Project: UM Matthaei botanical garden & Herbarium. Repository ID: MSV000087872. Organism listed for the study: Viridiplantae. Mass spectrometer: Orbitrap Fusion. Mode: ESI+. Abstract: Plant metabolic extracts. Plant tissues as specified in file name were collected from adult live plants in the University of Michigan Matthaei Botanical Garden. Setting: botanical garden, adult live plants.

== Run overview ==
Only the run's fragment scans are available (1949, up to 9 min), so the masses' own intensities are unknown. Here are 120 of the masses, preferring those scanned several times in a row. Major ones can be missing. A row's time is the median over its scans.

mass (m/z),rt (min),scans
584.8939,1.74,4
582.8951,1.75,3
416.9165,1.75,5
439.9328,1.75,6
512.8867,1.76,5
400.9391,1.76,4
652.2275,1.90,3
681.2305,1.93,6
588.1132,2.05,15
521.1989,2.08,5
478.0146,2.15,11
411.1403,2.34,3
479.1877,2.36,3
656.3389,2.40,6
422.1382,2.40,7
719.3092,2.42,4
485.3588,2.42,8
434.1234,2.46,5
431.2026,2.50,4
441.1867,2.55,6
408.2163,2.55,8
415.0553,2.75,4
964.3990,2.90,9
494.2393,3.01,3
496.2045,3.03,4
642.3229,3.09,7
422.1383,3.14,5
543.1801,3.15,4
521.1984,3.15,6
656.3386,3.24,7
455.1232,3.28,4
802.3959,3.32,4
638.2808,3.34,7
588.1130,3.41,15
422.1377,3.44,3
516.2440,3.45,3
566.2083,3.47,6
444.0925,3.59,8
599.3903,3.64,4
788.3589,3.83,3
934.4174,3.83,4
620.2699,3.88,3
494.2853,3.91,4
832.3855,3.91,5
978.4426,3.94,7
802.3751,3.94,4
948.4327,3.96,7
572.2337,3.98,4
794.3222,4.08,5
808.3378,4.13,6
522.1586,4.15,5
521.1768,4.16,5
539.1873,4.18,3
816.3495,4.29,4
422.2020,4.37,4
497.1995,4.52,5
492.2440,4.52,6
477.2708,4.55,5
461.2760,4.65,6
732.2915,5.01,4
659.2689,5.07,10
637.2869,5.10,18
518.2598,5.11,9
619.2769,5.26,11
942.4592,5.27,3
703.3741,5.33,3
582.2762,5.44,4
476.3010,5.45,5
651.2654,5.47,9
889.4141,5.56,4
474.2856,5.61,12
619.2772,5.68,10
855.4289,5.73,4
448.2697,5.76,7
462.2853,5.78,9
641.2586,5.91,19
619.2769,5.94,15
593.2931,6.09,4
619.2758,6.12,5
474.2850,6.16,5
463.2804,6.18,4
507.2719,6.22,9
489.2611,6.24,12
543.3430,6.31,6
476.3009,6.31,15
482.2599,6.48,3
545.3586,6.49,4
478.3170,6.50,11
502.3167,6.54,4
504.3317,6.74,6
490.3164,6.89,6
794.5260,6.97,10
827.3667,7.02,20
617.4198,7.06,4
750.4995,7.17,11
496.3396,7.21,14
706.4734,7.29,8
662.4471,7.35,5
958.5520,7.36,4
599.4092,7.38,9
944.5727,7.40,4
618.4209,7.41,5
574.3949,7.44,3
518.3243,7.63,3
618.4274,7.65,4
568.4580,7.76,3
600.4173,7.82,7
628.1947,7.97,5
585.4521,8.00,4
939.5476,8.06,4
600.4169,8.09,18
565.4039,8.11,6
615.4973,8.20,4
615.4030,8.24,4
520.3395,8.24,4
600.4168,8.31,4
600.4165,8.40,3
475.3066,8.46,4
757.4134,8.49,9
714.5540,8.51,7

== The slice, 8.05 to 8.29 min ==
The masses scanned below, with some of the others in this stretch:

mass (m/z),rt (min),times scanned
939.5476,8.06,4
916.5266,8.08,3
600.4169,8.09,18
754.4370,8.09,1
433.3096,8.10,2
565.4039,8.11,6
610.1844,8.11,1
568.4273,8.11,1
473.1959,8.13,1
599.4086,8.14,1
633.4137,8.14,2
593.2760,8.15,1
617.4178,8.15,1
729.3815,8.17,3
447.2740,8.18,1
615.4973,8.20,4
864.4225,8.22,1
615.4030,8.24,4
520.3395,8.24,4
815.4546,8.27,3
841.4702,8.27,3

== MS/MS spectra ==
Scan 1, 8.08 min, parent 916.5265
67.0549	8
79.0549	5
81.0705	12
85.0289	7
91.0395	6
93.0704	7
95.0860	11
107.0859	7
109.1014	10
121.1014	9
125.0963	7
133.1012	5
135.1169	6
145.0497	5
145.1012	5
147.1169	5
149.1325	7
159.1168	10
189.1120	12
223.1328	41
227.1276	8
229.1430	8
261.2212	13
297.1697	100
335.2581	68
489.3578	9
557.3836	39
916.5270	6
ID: C46H78NO17+; most likely C46H74O17 as [M+NH4]+. No structure assigned.
Assigned peaks: 67.0549 = C5H7+ | 79.0549 = C6H7+ | 81.0705 = C6H9+ | 85.0289 = C4H5O2+ | 91.0395 = C3H7O3+ | 93.0704 = C7H9+ | 95.0860 = C7H11+ | 107.0859 = C8H11+ | 109.1014 = C8H13+ | 121.1014 = C9H13+ | 125.0963 = C8H13O+ | 133.1012 = C10H13+ | 135.1169 = C10H15+ | 145.0497 = C6H9O4+ | 145.1012 = C11H13+ | 147.1169 = C11H15+ | 149.1325 = C11H17+ | 159.1168 = C12H15+ | 189.1120 = C9H17O4+ | 223.1328 = C13H19O3+ | 227.1276 = C12H19O4+ | 229.1430 = C12H21O4+ | 261.2212 = C18H29O+ | 297.1697 = C16H25O5+ | 335.2581 = C21H35O3+ | 489.3578 = C30H49O5+ | 557.3836 = C34H53O6+ | 916.5270 = C46H78NO17+ precursor

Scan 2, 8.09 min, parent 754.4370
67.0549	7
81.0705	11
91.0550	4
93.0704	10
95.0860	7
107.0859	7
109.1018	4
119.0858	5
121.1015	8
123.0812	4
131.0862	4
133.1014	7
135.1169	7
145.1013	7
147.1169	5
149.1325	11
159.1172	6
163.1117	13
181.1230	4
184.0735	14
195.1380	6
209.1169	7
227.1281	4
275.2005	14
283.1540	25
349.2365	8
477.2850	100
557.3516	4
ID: Best ion formula, uncertain: C39H64NO13+.
Assigned peaks: 67.0549 = C5H7+ | 81.0705 = C6H9+ | 91.0550 = C7H7+ | 93.0704 = C7H9+ | 95.0860 = C7H11+ | 107.0859 = C8H11+ | 109.1018 = C8H13+ | 119.0858 = C9H11+ | 121.1015 = C9H13+ | 123.0812 = C8H11O+ | 131.0862 = C10H11+ | 133.1014 = C10H13+ | 135.1169 = C10H15+ | 145.1013 = C11H13+ | 147.1169 = C11H15+ | 149.1325 = C11H17+ | 159.1172 = C12H15+ | 163.1117 = C11H15O+ | 195.1380 = C12H19O2+ | 209.1169 = C12H17O3+ | 227.1281 = C12H19O4+ | 275.2005 = C18H27O2+ | 283.1540 = C15H23O5+ | 477.2850 = C27H41O7+

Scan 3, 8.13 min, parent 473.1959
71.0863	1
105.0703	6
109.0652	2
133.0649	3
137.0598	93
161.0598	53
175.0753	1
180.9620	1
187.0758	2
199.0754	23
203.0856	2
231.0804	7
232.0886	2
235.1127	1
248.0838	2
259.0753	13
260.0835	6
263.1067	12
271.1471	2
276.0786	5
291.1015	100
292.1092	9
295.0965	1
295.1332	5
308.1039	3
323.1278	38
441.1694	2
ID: Candidate ion formulas, none certain: C29H29O6+ 0.87. Under C29H29O6+: fragments: 323.1278 C20H19O4+, 295.1332 C19H19O3+, 291.1015 C19H15O3+, 263.1067 C18H15O2+, 259.0753 C18H11O2+, 231.0804 C17H11O+, 199.0754 C13H11O2+, 161.0598 C10H9O2+, 137.0598 C8H9O2+, 105.0703 C8H9+. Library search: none.

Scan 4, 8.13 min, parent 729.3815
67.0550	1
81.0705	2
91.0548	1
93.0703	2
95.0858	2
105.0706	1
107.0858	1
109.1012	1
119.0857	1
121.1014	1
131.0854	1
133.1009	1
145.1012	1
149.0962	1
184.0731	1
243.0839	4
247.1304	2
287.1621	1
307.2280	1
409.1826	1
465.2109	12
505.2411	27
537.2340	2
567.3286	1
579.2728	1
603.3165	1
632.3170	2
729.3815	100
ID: Best ion formula, uncertain: C38H58NaO12+.
Assigned peaks: 67.0550 = C5H7+ | 81.0705 = C6H9+ | 93.0703 = C7H9+ | 95.0858 = C7H11+ | 107.0858 = C8H11+ | 109.1012 = C8H13+ | 121.1014 = C9H13+ | 133.1009 = C10H13+ | 145.1012 = C11H13+ | 149.0962 = C10H13O+ | 243.0839 = C9H16NaO6+ | 247.1304 = C13H20NaO3+ | 287.1621 = C16H24NaO3+ | 307.2280 = C19H31O3+ | 465.2109 = C22H34NaO9+ | 505.2411 = C25H38NaO9+ | 537.2340 = C27H37O11+ | 567.3286 = C32H48NaO7+ | 729.3815 = C38H58NaO12+ precursor

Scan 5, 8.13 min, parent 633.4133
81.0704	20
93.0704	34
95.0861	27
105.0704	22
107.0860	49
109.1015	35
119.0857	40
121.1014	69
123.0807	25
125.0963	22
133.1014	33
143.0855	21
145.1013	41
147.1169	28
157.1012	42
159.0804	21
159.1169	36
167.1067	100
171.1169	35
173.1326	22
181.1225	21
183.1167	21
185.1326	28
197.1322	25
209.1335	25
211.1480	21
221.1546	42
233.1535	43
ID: Best ion formula, uncertain: C40H57O6+.
Assigned peaks: 81.0704 = C6H9+ | 93.0704 = C7H9+ | 95.0861 = C7H11+ | 105.0704 = C8H9+ | 107.0860 = C8H11+ | 109.1015 = C8H13+ | 119.0857 = C9H11+ | 121.1014 = C9H13+ | 123.0807 = C8H11O+ | 125.0963 = C8H13O+ | 133.1014 = C10H13+ | 143.0855 = C11H11+ | 145.1013 = C11H13+ | 147.1169 = C11H15+ | 157.1012 = C12H13+ | 159.0804 = C11H11O+ | 159.1169 = C12H15+ | 167.1067 = C10H15O2+ | 171.1169 = C13H15+ | 173.1326 = C13H17+ | 181.1225 = C11H17O2+ | 183.1167 = C14H15+ | 185.1326 = C14H17+ | 197.1322 = C15H17+ | 209.1335 = C16H17+ | 211.1480 = C16H19+ | 221.1546 = C14H21O2+ | 233.1535 = C15H21O2+

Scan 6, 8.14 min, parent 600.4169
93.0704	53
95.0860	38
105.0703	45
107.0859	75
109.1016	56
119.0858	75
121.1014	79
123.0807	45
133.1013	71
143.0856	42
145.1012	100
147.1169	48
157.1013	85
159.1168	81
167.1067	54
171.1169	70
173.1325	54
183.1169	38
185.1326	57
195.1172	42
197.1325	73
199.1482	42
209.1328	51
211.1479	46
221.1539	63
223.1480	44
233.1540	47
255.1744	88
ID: Low-mass fragments fit 173.1325 C13H17+, 171.1169 C13H15+, 159.1168 C12H15+, 157.1013 C12H13+, 147.1169 C11H15+, 145.1012 C11H13+, 143.0856 C11H11+, 133.1013 C10H13+, 123.0807 C8H11O+, 121.1014 C9H13+, 119.0858 C9H11+, 109.1016 C8H13+, 107.0859 C8H11+, 105.0703 C8H9+, 95.0860 C7H11+, 93.0704 C7H9+. Candidate ion formulas, none certain: C36H59NO4P+ 0.14. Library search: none.

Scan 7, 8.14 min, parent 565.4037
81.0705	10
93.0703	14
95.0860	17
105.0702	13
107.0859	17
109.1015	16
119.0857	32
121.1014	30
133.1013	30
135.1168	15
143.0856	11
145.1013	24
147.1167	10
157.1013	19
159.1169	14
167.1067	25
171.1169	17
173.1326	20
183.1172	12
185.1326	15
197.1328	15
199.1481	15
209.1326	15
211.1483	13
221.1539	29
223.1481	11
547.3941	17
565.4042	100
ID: The ion is C40H53O2+. Likely class: Prenol lipids.
Assigned peaks: 81.0705 = C6H9+ | 93.0703 = C7H9+ | 95.0860 = C7H11+ | 105.0702 = C8H9+ | 107.0859 = C8H11+ | 109.1015 = C8H13+ | 119.0857 = C9H11+ | 121.1014 = C9H13+ | 133.1013 = C10H13+ | 135.1168 = C10H15+ | 143.0856 = C11H11+ | 145.1013 = C11H13+ | 147.1167 = C11H15+ | 157.1013 = C12H13+ | 159.1169 = C12H15+ | 167.1067 = C10H15O2+ | 171.1169 = C13H15+ | 173.1326 = C13H17+ | 183.1172 = C14H15+ | 185.1326 = C14H17+ | 197.1328 = C15H17+ | 199.1481 = C15H19+ | 209.1326 = C16H17+ | 211.1483 = C16H19+ | 221.1539 = C14H21O2+ | 223.1481 = C17H19+ | 547.3941 = C40H51O+ | 565.4042 = C40H53O2+ precursor

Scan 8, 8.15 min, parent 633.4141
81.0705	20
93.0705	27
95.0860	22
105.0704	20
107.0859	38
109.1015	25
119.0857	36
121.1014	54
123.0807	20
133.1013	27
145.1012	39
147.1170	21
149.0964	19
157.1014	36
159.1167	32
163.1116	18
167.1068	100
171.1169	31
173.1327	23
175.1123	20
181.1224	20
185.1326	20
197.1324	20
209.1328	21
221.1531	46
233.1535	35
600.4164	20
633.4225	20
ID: Best ion formula, uncertain: C40H57O6+.
Assigned peaks: 81.0705 = C6H9+ | 93.0705 = C7H9+ | 95.0860 = C7H11+ | 105.0704 = C8H9+ | 107.0859 = C8H11+ | 109.1015 = C8H13+ | 119.0857 = C9H11+ | 121.1014 = C9H13+ | 123.0807 = C8H11O+ | 133.1013 = C10H13+ | 145.1012 = C11H13+ | 147.1170 = C11H15+ | 149.0964 = C10H13O+ | 157.1014 = C12H13+ | 159.1167 = C12H15+ | 163.1116 = C11H15O+ | 167.1068 = C10H15O2+ | 171.1169 = C13H15+ | 173.1327 = C13H17+ | 175.1123 = C12H15O+ | 181.1224 = C11H17O2+ | 185.1326 = C14H17+ | 197.1324 = C15H17+ | 209.1328 = C16H17+ | 221.1531 = C14H21O2+ | 233.1535 = C15H21O2+ | 633.4225 = C40H57O6+ precursor

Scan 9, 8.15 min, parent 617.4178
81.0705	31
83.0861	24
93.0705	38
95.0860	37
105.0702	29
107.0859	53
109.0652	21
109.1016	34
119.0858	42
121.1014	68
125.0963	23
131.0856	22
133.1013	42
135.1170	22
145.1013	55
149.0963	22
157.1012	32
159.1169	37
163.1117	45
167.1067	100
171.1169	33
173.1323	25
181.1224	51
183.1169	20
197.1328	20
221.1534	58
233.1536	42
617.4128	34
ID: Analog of Antheraxanthin (CC(C=CC=C(C)C=CC1=C(C)CC(O)CC1(C)C)=CC=CC=C(C)C=CC=C(C)C=CC12OC1(C)CC(O)CC2(C)C); mass difference +31.9898, +O2. (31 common, 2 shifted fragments) Likely C40H56O5, observed as [M+H]+. The link is tentative.
Assigned peaks: 93.0705 = C7H9+ | 95.0860 = C7H11+ | 105.0702 = C8H9+ | 107.0859 = C8H11+ | 109.1016 = C8H13+ | 119.0858 = C9H11+ | 121.1014 = C9H13+ | 131.0856 = C10H11+ | 133.1013 = C10H13+ | 135.1170 = C10H15+ | 145.1013 = C11H13+ | 157.1012 = C12H13+ | 159.1169 = C12H15+ | 163.1117 = C11H15O+ | 167.1067 = C10H15O2+ | 171.1169 = C13H15+ | 173.1323 = C13H17+ | 183.1169 = C14H15+ | 197.1328 = C15H17+ | 221.1534 = C14H21O2+ | 233.1536 = C15H21O2+

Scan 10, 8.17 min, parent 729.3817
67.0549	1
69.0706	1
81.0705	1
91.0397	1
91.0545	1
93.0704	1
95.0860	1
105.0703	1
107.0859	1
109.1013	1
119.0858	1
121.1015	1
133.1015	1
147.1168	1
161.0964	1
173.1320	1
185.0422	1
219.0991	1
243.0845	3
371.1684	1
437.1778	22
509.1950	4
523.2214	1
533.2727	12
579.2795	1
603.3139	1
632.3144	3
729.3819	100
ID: Best ion formula, uncertain: C38H58NaO12+.
Assigned peaks: 69.0706 = C5H9+ | 81.0705 = C6H9+ | 91.0397 = C3H7O3+ | 93.0704 = C7H9+ | 95.0860 = C7H11+ | 107.0859 = C8H11+ | 119.0858 = C9H11+ | 133.1015 = C10H13+ | 185.0422 = C6H10NaO5+ | 219.0991 = C11H16NaO3+ | 243.0845 = C9H16NaO6+ | 437.1778 = C20H30NaO9+ | 533.2727 = C27H42NaO9+ | 729.3819 = C38H58NaO12+ precursor

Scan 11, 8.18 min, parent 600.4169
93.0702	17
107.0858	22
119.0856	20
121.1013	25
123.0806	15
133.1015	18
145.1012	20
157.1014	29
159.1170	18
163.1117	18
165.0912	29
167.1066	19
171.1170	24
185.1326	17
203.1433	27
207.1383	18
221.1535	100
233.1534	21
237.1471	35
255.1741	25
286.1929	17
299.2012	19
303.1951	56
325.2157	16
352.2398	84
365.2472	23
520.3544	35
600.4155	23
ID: Low-mass fragments fit 171.1170 C13H15+, 165.0912 C10H13O2+, 163.1117 C11H15O+, 159.1170 C12H15+, 157.1014 C12H13+, 145.1012 C11H13+, 133.1015 C10H13+, 123.0806 C8H11O+, 121.1013 C9H13+, 119.0856 C9H11+, 107.0858 C8H11+, 93.0702 C7H9+. No confident formula. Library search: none.

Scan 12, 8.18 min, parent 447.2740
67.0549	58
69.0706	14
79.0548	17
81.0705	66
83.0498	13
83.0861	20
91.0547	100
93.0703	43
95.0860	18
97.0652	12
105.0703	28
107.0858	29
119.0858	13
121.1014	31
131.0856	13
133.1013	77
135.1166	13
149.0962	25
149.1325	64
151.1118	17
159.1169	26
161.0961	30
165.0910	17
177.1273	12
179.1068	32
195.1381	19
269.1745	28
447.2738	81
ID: Candidate ion formulas, none certain: C26H39O6+ 0.85. Under C26H39O6+: fragment formulas: 269.1745 C15H25O4+, 195.1381 C12H19O2+, 179.1068 C11H15O2+, 177.1273 C12H17O+, 165.0910 C10H13O2+, 161.0961 C11H13O+, 159.1169 C12H15+, 151.1118 C10H15O+, 149.1325 C11H17+, 149.0962 C10H13O+, 135.1166 C10H15+, 133.1013 C10H13+, 131.0856 C10H11+, 121.1014 C9H13+, 119.0858 C9H11+, 107.0858 C8H11+, 105.0703 C8H9+, 97.0652 C6H9O+, 95.0860 C7H11+, 93.0703 C7H9+, 91.0547 C7H7+, 83.0861 C6H11+, 83.0498 C5H7O+, 81.0705 C6H9+, 79.0548 C6H7+, 69.0706 C5H9+, 67.0549 C5H7+. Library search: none.

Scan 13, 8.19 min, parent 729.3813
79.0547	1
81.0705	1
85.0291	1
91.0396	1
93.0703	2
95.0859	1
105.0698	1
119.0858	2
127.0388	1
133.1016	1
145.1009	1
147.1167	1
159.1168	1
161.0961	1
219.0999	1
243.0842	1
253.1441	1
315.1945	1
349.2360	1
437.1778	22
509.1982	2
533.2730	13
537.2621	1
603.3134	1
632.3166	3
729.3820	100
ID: Best ion formula, uncertain: C38H58NaO12+.
Assigned peaks: 81.0705 = C6H9+ | 93.0703 = C7H9+ | 119.0858 = C9H11+ | 219.0999 = C11H16NaO3+ | 243.0842 = C9H16NaO6+ | 437.1778 = C20H30NaO9+ | 533.2730 = C27H42NaO9+ | 632.3166 = C32H49NaO11+• | 729.3820 = C38H58NaO12+ precursor

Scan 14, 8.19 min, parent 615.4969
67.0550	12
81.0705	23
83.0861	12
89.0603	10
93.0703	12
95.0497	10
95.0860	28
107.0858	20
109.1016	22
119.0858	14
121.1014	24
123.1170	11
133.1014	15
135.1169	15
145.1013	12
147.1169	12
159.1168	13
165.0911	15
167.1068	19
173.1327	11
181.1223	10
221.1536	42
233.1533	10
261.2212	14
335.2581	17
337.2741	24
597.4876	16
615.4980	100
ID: Best ion formula, uncertain: C39H67O5+. Likely class: Glycerolipids.
Assigned peaks: 67.0550 = C5H7+ | 81.0705 = C6H9+ | 83.0861 = C6H11+ | 93.0703 = C7H9+ | 95.0497 = C6H7O+ | 95.0860 = C7H11+ | 107.0858 = C8H11+ | 109.1016 = C8H13+ | 119.0858 = C9H11+ | 121.1014 = C9H13+ | 123.1170 = C9H15+ | 133.1014 = C10H13+ | 135.1169 = C10H15+ | 145.1013 = C11H13+ | 147.1169 = C11H15+ | 159.1168 = C12H15+ | 165.0911 = C10H13O2+ | 167.1068 = C10H15O2+ | 173.1327 = C13H17+ | 181.1223 = C11H17O2+ | 221.1536 = C14H21O2+ | 233.1533 = C15H21O2+ | 261.2212 = C18H29O+ | 335.2581 = C21H35O3+ | 337.2741 = C21H37O3+ | 597.4876 = C39H65O4+ | 615.4980 = C39H67O5+ precursor

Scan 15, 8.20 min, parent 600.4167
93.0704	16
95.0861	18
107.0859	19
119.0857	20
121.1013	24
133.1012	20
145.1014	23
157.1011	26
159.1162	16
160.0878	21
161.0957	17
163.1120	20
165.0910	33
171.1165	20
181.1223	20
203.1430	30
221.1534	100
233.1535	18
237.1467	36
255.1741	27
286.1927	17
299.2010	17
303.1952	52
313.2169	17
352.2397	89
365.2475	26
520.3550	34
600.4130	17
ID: Low-mass fragments fit 163.1120 C11H15O+, 157.1011 C12H13+, 145.1014 C11H13+, 133.1012 C10H13+, 121.1013 C9H13+, 119.0857 C9H11+, 107.0859 C8H11+, 95.0861 C7H11+, 93.0704 C7H9+. No confident formula. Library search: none.

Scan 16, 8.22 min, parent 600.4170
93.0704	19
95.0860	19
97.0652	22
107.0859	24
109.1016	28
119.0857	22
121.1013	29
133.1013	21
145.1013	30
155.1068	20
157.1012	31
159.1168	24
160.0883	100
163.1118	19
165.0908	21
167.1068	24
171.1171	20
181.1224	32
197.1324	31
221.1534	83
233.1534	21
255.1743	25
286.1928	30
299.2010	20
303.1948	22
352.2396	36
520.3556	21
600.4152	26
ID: Low-mass fragments fit 171.1171 C13H15+, 163.1118 C11H15O+, 159.1168 C12H15+, 157.1012 C12H13+, 155.1068 C9H15O2+, 145.1013 C11H13+, 133.1013 C10H13+, 121.1013 C9H13+, 119.0857 C9H11+, 109.1016 C8H13+, 107.0859 C8H11+, 97.0652 C6H9O+, 95.0860 C7H11+, 93.0704 C7H9+. No confident formula. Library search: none.

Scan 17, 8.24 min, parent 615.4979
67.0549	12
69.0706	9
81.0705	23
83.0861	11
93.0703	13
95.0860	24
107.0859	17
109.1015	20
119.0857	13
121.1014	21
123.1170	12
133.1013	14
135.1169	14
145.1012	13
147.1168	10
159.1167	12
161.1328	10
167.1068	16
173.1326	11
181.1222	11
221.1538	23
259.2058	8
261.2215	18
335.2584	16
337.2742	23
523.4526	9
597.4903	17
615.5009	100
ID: The ion is C39H67O5+. Likely class: Glycerolipids.
Assigned peaks: 67.0549 = C5H7+ | 69.0706 = C5H9+ | 81.0705 = C6H9+ | 83.0861 = C6H11+ | 93.0703 = C7H9+ | 95.0860 = C7H11+ | 107.0859 = C8H11+ | 109.1015 = C8H13+ | 119.0857 = C9H11+ | 121.1014 = C9H13+ | 123.1170 = C9H15+ | 133.1013 = C10H13+ | 135.1169 = C10H15+ | 145.1012 = C11H13+ | 147.1168 = C11H15+ | 159.1167 = C12H15+ | 161.1328 = C12H17+ | 167.1068 = C10H15O2+ | 173.1326 = C13H17+ | 181.1222 = C11H17O2+ | 221.1538 = C14H21O2+ | 259.2058 = C18H27O+ | 261.2215 = C18H29O+ | 335.2584 = C21H35O3+ | 337.2742 = C21H37O3+ | 523.4526 = C36H59O2+ | 597.4903 = C39H65O4+ | 615.5009 = C39H67O5+ precursor

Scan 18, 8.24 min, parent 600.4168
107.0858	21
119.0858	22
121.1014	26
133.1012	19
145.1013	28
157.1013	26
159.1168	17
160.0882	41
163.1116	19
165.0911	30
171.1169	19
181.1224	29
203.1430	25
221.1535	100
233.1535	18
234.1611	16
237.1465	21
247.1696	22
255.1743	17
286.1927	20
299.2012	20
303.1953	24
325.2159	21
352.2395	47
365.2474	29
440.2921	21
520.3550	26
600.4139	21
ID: Low-mass fragments fit 171.1169 C13H15+, 163.1116 C11H15O+, 159.1168 C12H15+, 157.1013 C12H13+, 145.1013 C11H13+, 133.1012 C10H13+, 121.1014 C9H13+, 119.0858 C9H11+, 107.0858 C8H11+. Candidate ion formulas, none certain: C36H59NO4P+ 0.12. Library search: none.

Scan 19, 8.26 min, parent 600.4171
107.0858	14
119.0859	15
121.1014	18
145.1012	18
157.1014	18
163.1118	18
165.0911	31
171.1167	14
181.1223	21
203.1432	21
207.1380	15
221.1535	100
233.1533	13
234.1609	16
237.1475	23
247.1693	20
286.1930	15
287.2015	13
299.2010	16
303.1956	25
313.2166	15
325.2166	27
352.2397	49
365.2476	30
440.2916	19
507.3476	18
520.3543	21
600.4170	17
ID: Low-mass fragments fit 171.1167 C13H15+, 163.1118 C11H15O+, 157.1014 C12H13+, 145.1012 C11H13+, 121.1014 C9H13+, 119.0859 C9H11+, 107.0858 C8H11+. No confident formula. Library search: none.

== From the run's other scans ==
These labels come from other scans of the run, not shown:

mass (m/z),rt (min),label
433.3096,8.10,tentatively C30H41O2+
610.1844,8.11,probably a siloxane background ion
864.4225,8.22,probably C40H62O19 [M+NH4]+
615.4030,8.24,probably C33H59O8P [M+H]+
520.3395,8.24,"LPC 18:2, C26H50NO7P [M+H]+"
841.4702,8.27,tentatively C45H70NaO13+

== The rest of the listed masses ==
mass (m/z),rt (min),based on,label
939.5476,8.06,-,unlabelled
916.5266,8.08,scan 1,probably C46H74O17 [M+NH4]+
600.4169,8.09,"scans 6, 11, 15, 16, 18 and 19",unlabelled
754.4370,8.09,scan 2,tentatively C39H64NO13+
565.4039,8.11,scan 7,C40H53O2+
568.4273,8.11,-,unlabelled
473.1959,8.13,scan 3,unlabelled
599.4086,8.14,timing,probably [M+H-H2O]+ of the molecule that gives 617.4178 (C40H56O5)
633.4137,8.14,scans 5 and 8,tentatively C40H57O6+
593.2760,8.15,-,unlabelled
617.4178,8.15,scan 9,probably C40H56O5 [M+H]+
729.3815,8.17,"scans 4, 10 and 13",tentatively C38H58NaO12+
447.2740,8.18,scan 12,unlabelled
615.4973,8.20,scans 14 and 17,tentatively C39H67O5+
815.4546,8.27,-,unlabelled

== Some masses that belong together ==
- At 8.15 min, 2 masses probably come from one molecule, C40H56O5: 617.4178 [M+H]+ and 599.4086 [M+H-H2O]+.